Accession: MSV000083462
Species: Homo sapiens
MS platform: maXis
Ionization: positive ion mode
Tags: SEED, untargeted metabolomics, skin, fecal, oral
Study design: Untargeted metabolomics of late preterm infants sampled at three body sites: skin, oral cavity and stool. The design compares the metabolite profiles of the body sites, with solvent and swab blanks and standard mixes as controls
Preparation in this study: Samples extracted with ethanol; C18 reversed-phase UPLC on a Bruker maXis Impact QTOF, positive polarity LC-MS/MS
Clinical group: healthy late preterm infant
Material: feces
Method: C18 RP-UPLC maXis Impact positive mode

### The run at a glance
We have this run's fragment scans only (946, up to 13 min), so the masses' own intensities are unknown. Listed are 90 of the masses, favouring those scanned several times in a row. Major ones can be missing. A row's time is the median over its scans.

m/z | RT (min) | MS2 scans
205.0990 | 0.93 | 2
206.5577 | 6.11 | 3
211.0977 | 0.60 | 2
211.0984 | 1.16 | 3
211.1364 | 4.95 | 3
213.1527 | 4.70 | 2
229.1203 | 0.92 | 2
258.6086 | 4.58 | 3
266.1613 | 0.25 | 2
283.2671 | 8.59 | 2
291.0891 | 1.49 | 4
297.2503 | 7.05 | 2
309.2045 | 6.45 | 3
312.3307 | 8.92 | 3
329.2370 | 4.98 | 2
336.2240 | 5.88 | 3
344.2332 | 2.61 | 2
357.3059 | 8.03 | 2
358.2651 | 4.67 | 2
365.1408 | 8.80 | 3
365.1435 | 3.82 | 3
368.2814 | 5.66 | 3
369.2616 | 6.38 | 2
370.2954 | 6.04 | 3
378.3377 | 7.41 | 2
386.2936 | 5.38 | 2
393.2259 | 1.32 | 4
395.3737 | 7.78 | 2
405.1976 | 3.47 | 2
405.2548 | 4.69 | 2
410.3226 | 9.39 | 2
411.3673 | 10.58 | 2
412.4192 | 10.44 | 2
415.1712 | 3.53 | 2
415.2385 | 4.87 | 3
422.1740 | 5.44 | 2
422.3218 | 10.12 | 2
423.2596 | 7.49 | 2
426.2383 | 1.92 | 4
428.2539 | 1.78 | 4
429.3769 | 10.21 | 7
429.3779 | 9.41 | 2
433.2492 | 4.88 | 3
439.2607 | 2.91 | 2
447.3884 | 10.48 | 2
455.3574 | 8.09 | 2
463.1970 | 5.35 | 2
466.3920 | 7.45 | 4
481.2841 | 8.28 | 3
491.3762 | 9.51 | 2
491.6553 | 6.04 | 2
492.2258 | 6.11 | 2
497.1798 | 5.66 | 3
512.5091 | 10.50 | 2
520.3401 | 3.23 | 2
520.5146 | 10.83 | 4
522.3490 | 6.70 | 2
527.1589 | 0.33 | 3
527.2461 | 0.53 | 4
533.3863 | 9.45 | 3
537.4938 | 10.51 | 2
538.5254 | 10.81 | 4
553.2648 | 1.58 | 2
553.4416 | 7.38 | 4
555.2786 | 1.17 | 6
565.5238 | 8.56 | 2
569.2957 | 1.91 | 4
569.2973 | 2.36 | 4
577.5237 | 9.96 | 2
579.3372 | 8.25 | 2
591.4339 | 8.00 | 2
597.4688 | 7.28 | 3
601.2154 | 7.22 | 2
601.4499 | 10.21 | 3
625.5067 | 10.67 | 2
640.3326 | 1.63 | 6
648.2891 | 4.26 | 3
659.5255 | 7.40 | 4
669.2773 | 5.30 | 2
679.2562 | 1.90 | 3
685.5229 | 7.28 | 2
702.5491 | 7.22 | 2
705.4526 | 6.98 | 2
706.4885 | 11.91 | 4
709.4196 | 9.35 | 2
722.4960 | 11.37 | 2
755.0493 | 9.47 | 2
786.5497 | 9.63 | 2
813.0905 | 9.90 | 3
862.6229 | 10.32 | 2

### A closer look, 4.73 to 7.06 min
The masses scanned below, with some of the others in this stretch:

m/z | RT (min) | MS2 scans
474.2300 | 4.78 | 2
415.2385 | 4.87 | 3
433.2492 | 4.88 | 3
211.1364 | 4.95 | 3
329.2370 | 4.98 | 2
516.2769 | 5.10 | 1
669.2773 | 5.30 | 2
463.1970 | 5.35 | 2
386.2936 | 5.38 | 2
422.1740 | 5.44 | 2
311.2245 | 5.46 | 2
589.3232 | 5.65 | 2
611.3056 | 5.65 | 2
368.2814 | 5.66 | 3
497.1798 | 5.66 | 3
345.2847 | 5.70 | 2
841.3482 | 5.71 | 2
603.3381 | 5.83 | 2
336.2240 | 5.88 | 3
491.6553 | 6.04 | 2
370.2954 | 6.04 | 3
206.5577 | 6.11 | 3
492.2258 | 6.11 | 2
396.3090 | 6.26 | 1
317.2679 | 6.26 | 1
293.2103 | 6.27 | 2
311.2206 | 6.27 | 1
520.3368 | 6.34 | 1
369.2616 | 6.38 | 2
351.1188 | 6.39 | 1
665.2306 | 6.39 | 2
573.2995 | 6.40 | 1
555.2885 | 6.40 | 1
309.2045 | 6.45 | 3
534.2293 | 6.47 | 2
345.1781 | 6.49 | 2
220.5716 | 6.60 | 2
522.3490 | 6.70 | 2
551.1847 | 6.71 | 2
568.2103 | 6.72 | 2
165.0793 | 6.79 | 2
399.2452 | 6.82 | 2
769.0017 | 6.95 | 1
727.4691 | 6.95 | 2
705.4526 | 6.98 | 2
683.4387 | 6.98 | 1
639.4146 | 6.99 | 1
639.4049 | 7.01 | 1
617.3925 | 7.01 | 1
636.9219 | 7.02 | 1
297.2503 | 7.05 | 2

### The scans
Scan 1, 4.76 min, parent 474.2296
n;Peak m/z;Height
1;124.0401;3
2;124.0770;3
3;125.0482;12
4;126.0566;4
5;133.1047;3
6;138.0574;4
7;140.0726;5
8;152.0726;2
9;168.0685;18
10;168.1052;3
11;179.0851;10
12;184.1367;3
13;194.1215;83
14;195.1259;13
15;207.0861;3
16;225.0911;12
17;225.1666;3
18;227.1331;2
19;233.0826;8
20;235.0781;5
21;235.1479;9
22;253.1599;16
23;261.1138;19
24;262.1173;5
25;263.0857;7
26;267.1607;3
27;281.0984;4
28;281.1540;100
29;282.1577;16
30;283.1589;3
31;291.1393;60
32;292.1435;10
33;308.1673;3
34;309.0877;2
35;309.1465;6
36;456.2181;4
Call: Ranked ion formulas (unconfirmed): C24H37NNaO5S+, score 0.11. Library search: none.

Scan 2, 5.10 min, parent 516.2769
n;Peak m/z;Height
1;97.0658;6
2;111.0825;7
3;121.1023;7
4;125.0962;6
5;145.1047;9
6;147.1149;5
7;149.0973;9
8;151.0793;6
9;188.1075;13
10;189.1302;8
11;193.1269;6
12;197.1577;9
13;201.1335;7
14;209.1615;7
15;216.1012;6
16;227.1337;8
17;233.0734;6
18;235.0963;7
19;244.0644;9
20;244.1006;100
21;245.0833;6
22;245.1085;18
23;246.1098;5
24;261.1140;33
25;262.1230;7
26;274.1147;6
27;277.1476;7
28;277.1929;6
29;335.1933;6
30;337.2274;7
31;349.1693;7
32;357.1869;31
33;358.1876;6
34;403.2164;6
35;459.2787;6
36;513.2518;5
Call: Fragments with one fitting formula: 121.1023 C9H13+, 111.0825 C7H11O+. No confident formula. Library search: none.

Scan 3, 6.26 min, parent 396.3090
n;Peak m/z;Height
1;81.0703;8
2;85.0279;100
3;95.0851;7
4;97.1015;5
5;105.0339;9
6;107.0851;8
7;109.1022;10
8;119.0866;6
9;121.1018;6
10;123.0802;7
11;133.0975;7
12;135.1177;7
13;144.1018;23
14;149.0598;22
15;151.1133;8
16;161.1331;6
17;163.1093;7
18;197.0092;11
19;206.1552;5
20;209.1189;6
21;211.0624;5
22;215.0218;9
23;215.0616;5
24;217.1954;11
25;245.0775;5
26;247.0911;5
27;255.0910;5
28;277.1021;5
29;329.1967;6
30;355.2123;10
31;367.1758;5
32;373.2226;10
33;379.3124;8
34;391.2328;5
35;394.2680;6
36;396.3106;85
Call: Best ion formula, uncertain: C23H42NO4+. Class: Fatty Acyls.
Peaks: 396.3106 = C23H42NO4+ (precursor) | 217.1954 = C16H25+ (loss of C7H17NO4) | 209.1189 = C12H17O3+ (loss of C11H25NO) | 206.1552 = C13H20NO+ (loss of C10H22O3) | 161.1331 = C12H17+ | 151.1133 = C10H15O+ | 149.0598 = C9H9O2+ | 144.1018 = C7H14NO2+ | 135.1177 = C10H15+ | 123.0802 = C8H11O+ | 121.1018 = C9H13+ | 119.0866 = C9H11+ | 109.1022 = C8H13+ | 107.0851 = C8H11+ | 105.0339 = C7H5O+ | 97.1015 = C7H13+ | 95.0851 = C7H11+ | 85.0279 = C4H5O2+ | 81.0703 = C6H9+

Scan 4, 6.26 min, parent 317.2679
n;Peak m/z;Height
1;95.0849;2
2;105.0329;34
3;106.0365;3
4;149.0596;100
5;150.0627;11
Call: C18H37O4+; most likely C18H36O4 as [M+H]+. No structure assigned.

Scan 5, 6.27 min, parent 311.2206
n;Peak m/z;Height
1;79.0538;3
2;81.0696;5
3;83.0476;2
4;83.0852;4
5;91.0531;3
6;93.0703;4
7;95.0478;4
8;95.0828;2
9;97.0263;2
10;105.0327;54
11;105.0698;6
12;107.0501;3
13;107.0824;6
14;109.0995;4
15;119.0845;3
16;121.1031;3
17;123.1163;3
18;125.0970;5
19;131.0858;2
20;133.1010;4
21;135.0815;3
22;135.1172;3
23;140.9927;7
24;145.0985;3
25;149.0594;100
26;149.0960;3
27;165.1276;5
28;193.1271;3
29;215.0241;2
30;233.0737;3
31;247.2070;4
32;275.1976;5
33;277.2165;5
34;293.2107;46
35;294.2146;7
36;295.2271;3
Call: C18H31O4+; most likely C18H30O4 as [M+H]+. No structure assigned.
Peaks: 293.2107 = C18H29O3+ (loss of H2O) | 165.1276 = C11H17O+ (loss of C7H14O3) | 149.0594 = C9H9O2+ | 133.1010 = C10H13+ (loss of C8H18O4) | 125.0970 = C8H13O+ (loss of C10H18O3) | 105.0698 = C8H9+ | 105.0327 = C7H5O+ | 83.0852 = C6H11+ | 81.0696 = C6H9+

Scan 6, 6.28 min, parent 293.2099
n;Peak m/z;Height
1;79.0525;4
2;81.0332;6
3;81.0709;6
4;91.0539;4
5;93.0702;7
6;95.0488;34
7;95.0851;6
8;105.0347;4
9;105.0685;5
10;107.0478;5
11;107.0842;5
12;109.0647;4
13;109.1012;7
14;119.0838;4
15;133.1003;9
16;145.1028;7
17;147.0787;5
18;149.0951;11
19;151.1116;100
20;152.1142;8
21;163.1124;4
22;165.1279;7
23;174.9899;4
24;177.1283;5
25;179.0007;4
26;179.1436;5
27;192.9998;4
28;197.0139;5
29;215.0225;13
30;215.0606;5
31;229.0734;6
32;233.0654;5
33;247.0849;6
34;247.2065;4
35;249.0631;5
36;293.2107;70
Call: Appears at about the same time as scan 5, and together they fit one molecule, C18H30O4, as [M+H]+ there and [M+H-H2O]+ here. From this scan alone: C16H30NaO3+; most likely C16H30O3 as [M+Na]+. No structure assigned.
Peaks: 293.2107 = C16H30NaO3+ (precursor) | 179.1436 = C12H19O+ | 165.1279 = C11H17O+ | 151.1116 = C10H15O+ | 147.0787 = C8H12NaO+ (loss of C8H18O2) | 145.1028 = C11H13+ | 109.1012 = C8H13+ (loss of C8H17NaO3) | 109.0647 = C7H9O+ | 93.0702 = C7H9+ | 81.0709 = C6H9+ | 81.0332 = C5H5O+

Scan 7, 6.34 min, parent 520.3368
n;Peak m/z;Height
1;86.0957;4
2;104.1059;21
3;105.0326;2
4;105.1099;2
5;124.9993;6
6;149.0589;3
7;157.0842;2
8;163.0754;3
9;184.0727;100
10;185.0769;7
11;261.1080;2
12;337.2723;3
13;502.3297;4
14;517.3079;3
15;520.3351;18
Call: Tentatively the lipid LPC 18:2 (C26H50NO7P, [M+H]+).
Peaks: 520.3351 = C26H51NO7P+ (precursor) | 502.3297 = C26H49NO6P+ (loss of H2O) | 184.0727 = C5H15NO4P+ | 124.9993 = C2H6O4P+ | 104.1059 = C5H14NO+ | 86.0957 = C5H12N+

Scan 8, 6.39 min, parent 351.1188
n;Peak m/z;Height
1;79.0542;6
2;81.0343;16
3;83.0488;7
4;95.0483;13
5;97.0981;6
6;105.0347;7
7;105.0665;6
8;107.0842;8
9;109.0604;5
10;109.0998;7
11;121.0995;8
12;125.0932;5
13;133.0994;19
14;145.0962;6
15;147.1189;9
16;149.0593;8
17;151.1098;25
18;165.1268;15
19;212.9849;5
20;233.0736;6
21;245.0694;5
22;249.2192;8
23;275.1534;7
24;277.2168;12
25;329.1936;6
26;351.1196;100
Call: Best ion formula, uncertain: C21H19O5+. A better scan would help confirm this.

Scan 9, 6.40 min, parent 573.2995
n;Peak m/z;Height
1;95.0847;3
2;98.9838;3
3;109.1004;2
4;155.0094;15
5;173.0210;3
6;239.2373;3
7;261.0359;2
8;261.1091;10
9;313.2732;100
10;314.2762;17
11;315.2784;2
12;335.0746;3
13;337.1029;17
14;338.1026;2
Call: Probably LPI 16:0, C25H49O12P, as [M+H]+.
Peaks: 313.2732 = C19H37O3+ | 261.1091 = C8H22O7P+ | 155.0094 = C3H8O5P+

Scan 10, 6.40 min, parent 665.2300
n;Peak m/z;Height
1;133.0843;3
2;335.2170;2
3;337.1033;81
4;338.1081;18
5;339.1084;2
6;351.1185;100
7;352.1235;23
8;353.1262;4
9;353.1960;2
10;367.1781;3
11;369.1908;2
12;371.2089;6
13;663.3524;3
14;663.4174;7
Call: Ranked ion formulas (unconfirmed): C28H41O18+, score 0.61. The first would be C28H40O18 as [M+H]+. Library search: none.

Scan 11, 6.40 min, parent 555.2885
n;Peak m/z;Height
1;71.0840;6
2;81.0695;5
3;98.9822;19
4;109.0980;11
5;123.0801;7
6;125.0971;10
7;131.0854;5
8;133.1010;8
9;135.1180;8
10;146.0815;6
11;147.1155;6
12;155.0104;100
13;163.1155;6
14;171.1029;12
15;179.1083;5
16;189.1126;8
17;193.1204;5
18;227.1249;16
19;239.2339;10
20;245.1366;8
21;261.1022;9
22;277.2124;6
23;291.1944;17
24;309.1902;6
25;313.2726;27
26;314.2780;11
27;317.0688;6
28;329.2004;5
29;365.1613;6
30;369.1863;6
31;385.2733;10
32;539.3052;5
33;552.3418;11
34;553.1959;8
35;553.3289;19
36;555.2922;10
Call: Tentatively the lipid LPI 16:0 (C25H49O12P, [M+H-H2O]+). A better scan would help confirm this.
Peaks: 555.2922 = C25H48O11P+ (precursor) | 385.2733 = C18H42O6P+ (loss of C7H6O5) | 365.1613 = C12H30O10P+ (loss of C13H18O) | 329.2004 = C17H29O6+ | 313.2726 = C19H37O3+ | 309.1902 = C14H29O7+ | 291.1944 = C18H27O3+ | 245.1366 = C12H21O5+ | 193.1204 = C12H17O2+ | 189.1126 = C9H17O4+ | 179.1083 = C11H15O2+ | 171.1029 = C9H15O3+ | 155.0104 = C3H8O5P+ | 147.1155 = C11H15+ | 135.1180 = C10H15+ | 133.1010 = C10H13+ | 131.0854 = C10H11+ | 125.0971 = C8H13O+ | 123.0801 = C8H11O+ | 81.0695 = C6H9+ | 71.0840 = C5H11+

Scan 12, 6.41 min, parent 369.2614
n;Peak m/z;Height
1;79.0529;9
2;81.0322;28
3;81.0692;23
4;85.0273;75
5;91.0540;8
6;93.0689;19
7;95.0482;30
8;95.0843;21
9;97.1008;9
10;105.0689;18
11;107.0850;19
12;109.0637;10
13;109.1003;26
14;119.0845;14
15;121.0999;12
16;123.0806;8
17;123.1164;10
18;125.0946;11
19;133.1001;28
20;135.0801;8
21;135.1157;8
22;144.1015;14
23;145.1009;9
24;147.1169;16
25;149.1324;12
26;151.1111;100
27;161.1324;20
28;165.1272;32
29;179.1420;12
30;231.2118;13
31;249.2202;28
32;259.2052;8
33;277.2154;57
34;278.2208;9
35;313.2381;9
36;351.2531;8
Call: Probably MG 18:3;O, C21H36O5, as [M+H]+.
Peaks: 351.2531 = C21H35O4+ (loss of H2O) | 313.2381 = C18H33O4+ (loss of C3H4O) | 277.2154 = C18H29O2+ (loss of C3H8O3) | 259.2052 = C18H27O+ | 249.2202 = C17H29O+ (loss of C4H8O4) | 231.2118 = C17H27+ (loss of C4H10O5) | 179.1420 = C12H19O+ (loss of C9H18O4) | 165.1272 = C11H17O+ | 161.1324 = C12H17+ | 151.1111 = C10H15O+ | 149.1324 = C11H17+ | 147.1169 = C11H15+ | 145.1009 = C11H13+ | 135.1157 = C10H15+ | 135.0801 = C9H11O+ | 133.1001 = C10H13+ | 125.0946 = C8H13O+ | 123.1164 = C9H15+ | 123.0806 = C8H11O+ | 121.0999 = C9H13+ | 119.0845 = C9H11+ | 109.1003 = C8H13+ | 109.0637 = C7H9O+ | 107.0850 = C8H11+ | 105.0689 = C8H9+ | 97.1008 = C7H13+ | 95.0843 = C7H11+ | 95.0482 = C6H7O+ | 93.0689 = C7H9+ | 91.0540 = C7H7+ | 85.0273 = C4H5O2+ | 81.0692 = C6H9+ | 81.0322 = C5H5O+ | 79.0529 = C6H7+

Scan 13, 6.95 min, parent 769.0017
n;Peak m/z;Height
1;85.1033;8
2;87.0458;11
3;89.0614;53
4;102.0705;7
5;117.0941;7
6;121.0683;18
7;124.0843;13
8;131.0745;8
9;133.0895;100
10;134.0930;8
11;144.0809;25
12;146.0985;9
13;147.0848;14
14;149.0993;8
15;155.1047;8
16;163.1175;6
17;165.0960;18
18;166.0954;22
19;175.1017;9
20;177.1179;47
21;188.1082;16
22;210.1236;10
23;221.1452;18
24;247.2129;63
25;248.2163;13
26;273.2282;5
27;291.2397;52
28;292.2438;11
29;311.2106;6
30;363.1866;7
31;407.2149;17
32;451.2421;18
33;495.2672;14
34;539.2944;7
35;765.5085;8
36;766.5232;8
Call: Fragments with one fitting formula: 89.0614 C4H9O2+, 87.0458 C4H7O2+. Often a marker: 89.0614 (polyethylene glycol unit); isomers are possible. No confident formula. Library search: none.

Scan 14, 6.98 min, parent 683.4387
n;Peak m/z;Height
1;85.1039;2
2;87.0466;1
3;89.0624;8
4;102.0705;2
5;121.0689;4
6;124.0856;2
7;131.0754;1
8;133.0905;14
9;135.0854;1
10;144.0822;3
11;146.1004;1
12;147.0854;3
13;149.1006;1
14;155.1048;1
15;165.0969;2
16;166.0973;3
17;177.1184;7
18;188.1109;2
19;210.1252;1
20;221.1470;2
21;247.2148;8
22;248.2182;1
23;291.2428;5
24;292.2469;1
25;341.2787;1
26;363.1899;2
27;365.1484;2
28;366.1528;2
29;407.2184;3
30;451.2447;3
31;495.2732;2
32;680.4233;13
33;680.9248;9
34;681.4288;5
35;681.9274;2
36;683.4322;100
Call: Best ion formula, uncertain: C35H64NaO11+. A better scan would help confirm this.

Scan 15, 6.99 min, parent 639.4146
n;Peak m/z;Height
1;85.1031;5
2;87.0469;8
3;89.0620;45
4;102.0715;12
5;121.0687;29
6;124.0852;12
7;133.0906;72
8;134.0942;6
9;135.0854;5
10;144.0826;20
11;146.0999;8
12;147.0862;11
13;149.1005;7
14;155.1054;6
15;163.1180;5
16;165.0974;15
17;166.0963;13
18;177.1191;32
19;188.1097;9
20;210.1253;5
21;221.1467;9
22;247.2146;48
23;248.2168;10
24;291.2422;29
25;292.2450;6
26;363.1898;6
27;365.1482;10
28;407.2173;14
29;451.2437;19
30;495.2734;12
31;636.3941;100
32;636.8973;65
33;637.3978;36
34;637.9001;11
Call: Best ion formula, uncertain: C33H60NaO10+. A better scan would help confirm this.

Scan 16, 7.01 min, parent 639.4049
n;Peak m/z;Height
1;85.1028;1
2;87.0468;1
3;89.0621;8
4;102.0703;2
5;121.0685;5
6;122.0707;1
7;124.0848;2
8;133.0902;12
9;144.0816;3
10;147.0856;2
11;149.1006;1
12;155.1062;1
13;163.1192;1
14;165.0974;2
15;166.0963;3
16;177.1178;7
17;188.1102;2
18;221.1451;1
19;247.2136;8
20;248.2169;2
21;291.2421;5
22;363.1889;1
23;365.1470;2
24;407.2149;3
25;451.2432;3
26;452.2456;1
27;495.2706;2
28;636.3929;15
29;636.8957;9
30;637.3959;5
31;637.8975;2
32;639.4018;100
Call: Best ion formula, uncertain: C33H60NaO10+. A better scan would help confirm this.

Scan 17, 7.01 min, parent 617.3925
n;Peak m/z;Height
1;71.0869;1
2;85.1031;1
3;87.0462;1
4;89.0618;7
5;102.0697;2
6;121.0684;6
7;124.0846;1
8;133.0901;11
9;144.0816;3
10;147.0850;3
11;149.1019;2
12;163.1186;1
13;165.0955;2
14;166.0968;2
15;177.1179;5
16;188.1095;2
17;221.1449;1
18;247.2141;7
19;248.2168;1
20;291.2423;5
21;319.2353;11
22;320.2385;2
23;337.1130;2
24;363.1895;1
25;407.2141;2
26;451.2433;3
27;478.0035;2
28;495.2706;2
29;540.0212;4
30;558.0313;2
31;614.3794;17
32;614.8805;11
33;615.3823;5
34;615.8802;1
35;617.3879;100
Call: Fragments with one fitting formula: 85.1031 C6H13+, 71.0869 C5H11+. No confident formula. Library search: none.

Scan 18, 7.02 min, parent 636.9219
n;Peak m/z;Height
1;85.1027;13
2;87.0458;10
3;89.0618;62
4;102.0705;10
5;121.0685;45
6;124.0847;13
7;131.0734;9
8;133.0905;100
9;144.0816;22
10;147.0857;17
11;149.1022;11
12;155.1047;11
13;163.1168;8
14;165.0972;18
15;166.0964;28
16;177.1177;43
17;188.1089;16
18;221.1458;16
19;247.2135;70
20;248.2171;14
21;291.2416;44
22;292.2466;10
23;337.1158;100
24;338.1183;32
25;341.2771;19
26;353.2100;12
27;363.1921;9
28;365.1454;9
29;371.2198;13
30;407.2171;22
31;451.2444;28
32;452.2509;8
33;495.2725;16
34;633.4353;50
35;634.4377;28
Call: Fragments with one fitting formula: 87.0458 C4H7O2+, 85.1027 C6H13+. No confident formula. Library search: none.

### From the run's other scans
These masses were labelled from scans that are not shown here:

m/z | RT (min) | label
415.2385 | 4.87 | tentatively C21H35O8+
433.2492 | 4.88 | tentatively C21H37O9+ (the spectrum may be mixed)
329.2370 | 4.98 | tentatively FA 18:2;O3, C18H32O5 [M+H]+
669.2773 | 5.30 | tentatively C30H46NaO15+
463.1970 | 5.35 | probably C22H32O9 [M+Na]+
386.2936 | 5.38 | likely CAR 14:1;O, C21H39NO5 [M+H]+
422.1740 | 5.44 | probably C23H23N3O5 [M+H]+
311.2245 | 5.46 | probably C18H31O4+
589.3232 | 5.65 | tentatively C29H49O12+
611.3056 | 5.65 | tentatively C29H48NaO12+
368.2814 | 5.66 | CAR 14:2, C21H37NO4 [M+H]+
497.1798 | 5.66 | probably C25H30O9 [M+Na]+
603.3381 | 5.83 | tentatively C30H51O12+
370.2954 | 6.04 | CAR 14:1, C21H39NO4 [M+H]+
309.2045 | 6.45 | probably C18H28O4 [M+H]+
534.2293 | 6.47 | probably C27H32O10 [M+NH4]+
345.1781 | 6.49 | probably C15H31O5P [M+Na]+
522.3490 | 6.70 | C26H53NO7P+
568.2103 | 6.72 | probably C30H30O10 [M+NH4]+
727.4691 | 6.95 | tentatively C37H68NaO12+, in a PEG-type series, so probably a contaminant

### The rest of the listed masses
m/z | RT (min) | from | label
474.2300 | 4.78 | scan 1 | not assigned
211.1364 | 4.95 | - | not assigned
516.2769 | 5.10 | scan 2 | not assigned
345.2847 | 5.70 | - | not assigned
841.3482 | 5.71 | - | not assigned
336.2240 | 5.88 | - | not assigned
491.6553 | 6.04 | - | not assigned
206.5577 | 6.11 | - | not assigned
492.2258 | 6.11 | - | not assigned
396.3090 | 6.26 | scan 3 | tentatively C23H42NO4+
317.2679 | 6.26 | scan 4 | probably C18H36O4 [M+H]+
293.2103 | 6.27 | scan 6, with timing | probably C16H30O3 [M+Na]+, though it may just be [M+H-H2O]+ of the molecule that gives 311.2206 (C18H30O4)
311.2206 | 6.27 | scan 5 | probably C18H30O4 [M+H]+
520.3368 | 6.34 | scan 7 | tentatively LPC 18:2, C26H50NO7P [M+H]+
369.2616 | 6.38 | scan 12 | likely MG 18:3;O, C21H36O5 [M+H]+
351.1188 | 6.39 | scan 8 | tentatively C21H19O5+
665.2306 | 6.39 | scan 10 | not assigned
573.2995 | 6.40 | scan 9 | likely LPI 16:0, C25H49O12P [M+H]+
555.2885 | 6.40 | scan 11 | tentatively LPI 16:0, C25H49O12P [M+H-H2O]+
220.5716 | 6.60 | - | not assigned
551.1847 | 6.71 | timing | probably [M+H]+ of the molecule that gives 568.2103 (C30H30O10)
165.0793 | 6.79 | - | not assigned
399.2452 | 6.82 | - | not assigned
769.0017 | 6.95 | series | probably a PEG-type polymer or detergent, in a series with steps of C2H4O
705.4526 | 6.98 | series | probably a PEG-type polymer or detergent, in a series with steps of C2H4O
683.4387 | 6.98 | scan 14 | tentatively C35H64NaO11+, in a PEG-type series, so probably a contaminant
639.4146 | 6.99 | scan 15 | tentatively C33H60NaO10+
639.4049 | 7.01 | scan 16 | tentatively C33H60NaO10+
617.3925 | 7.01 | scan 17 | not assigned
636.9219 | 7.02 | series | probably a PEG-type polymer or detergent, in a series with steps of C2H4O
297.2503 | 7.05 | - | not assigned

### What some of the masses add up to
- At 6.72 min, 2 masses probably come from one molecule, C30H30O10: 568.2103 [M+NH4]+ and 551.1847 [M+H]+.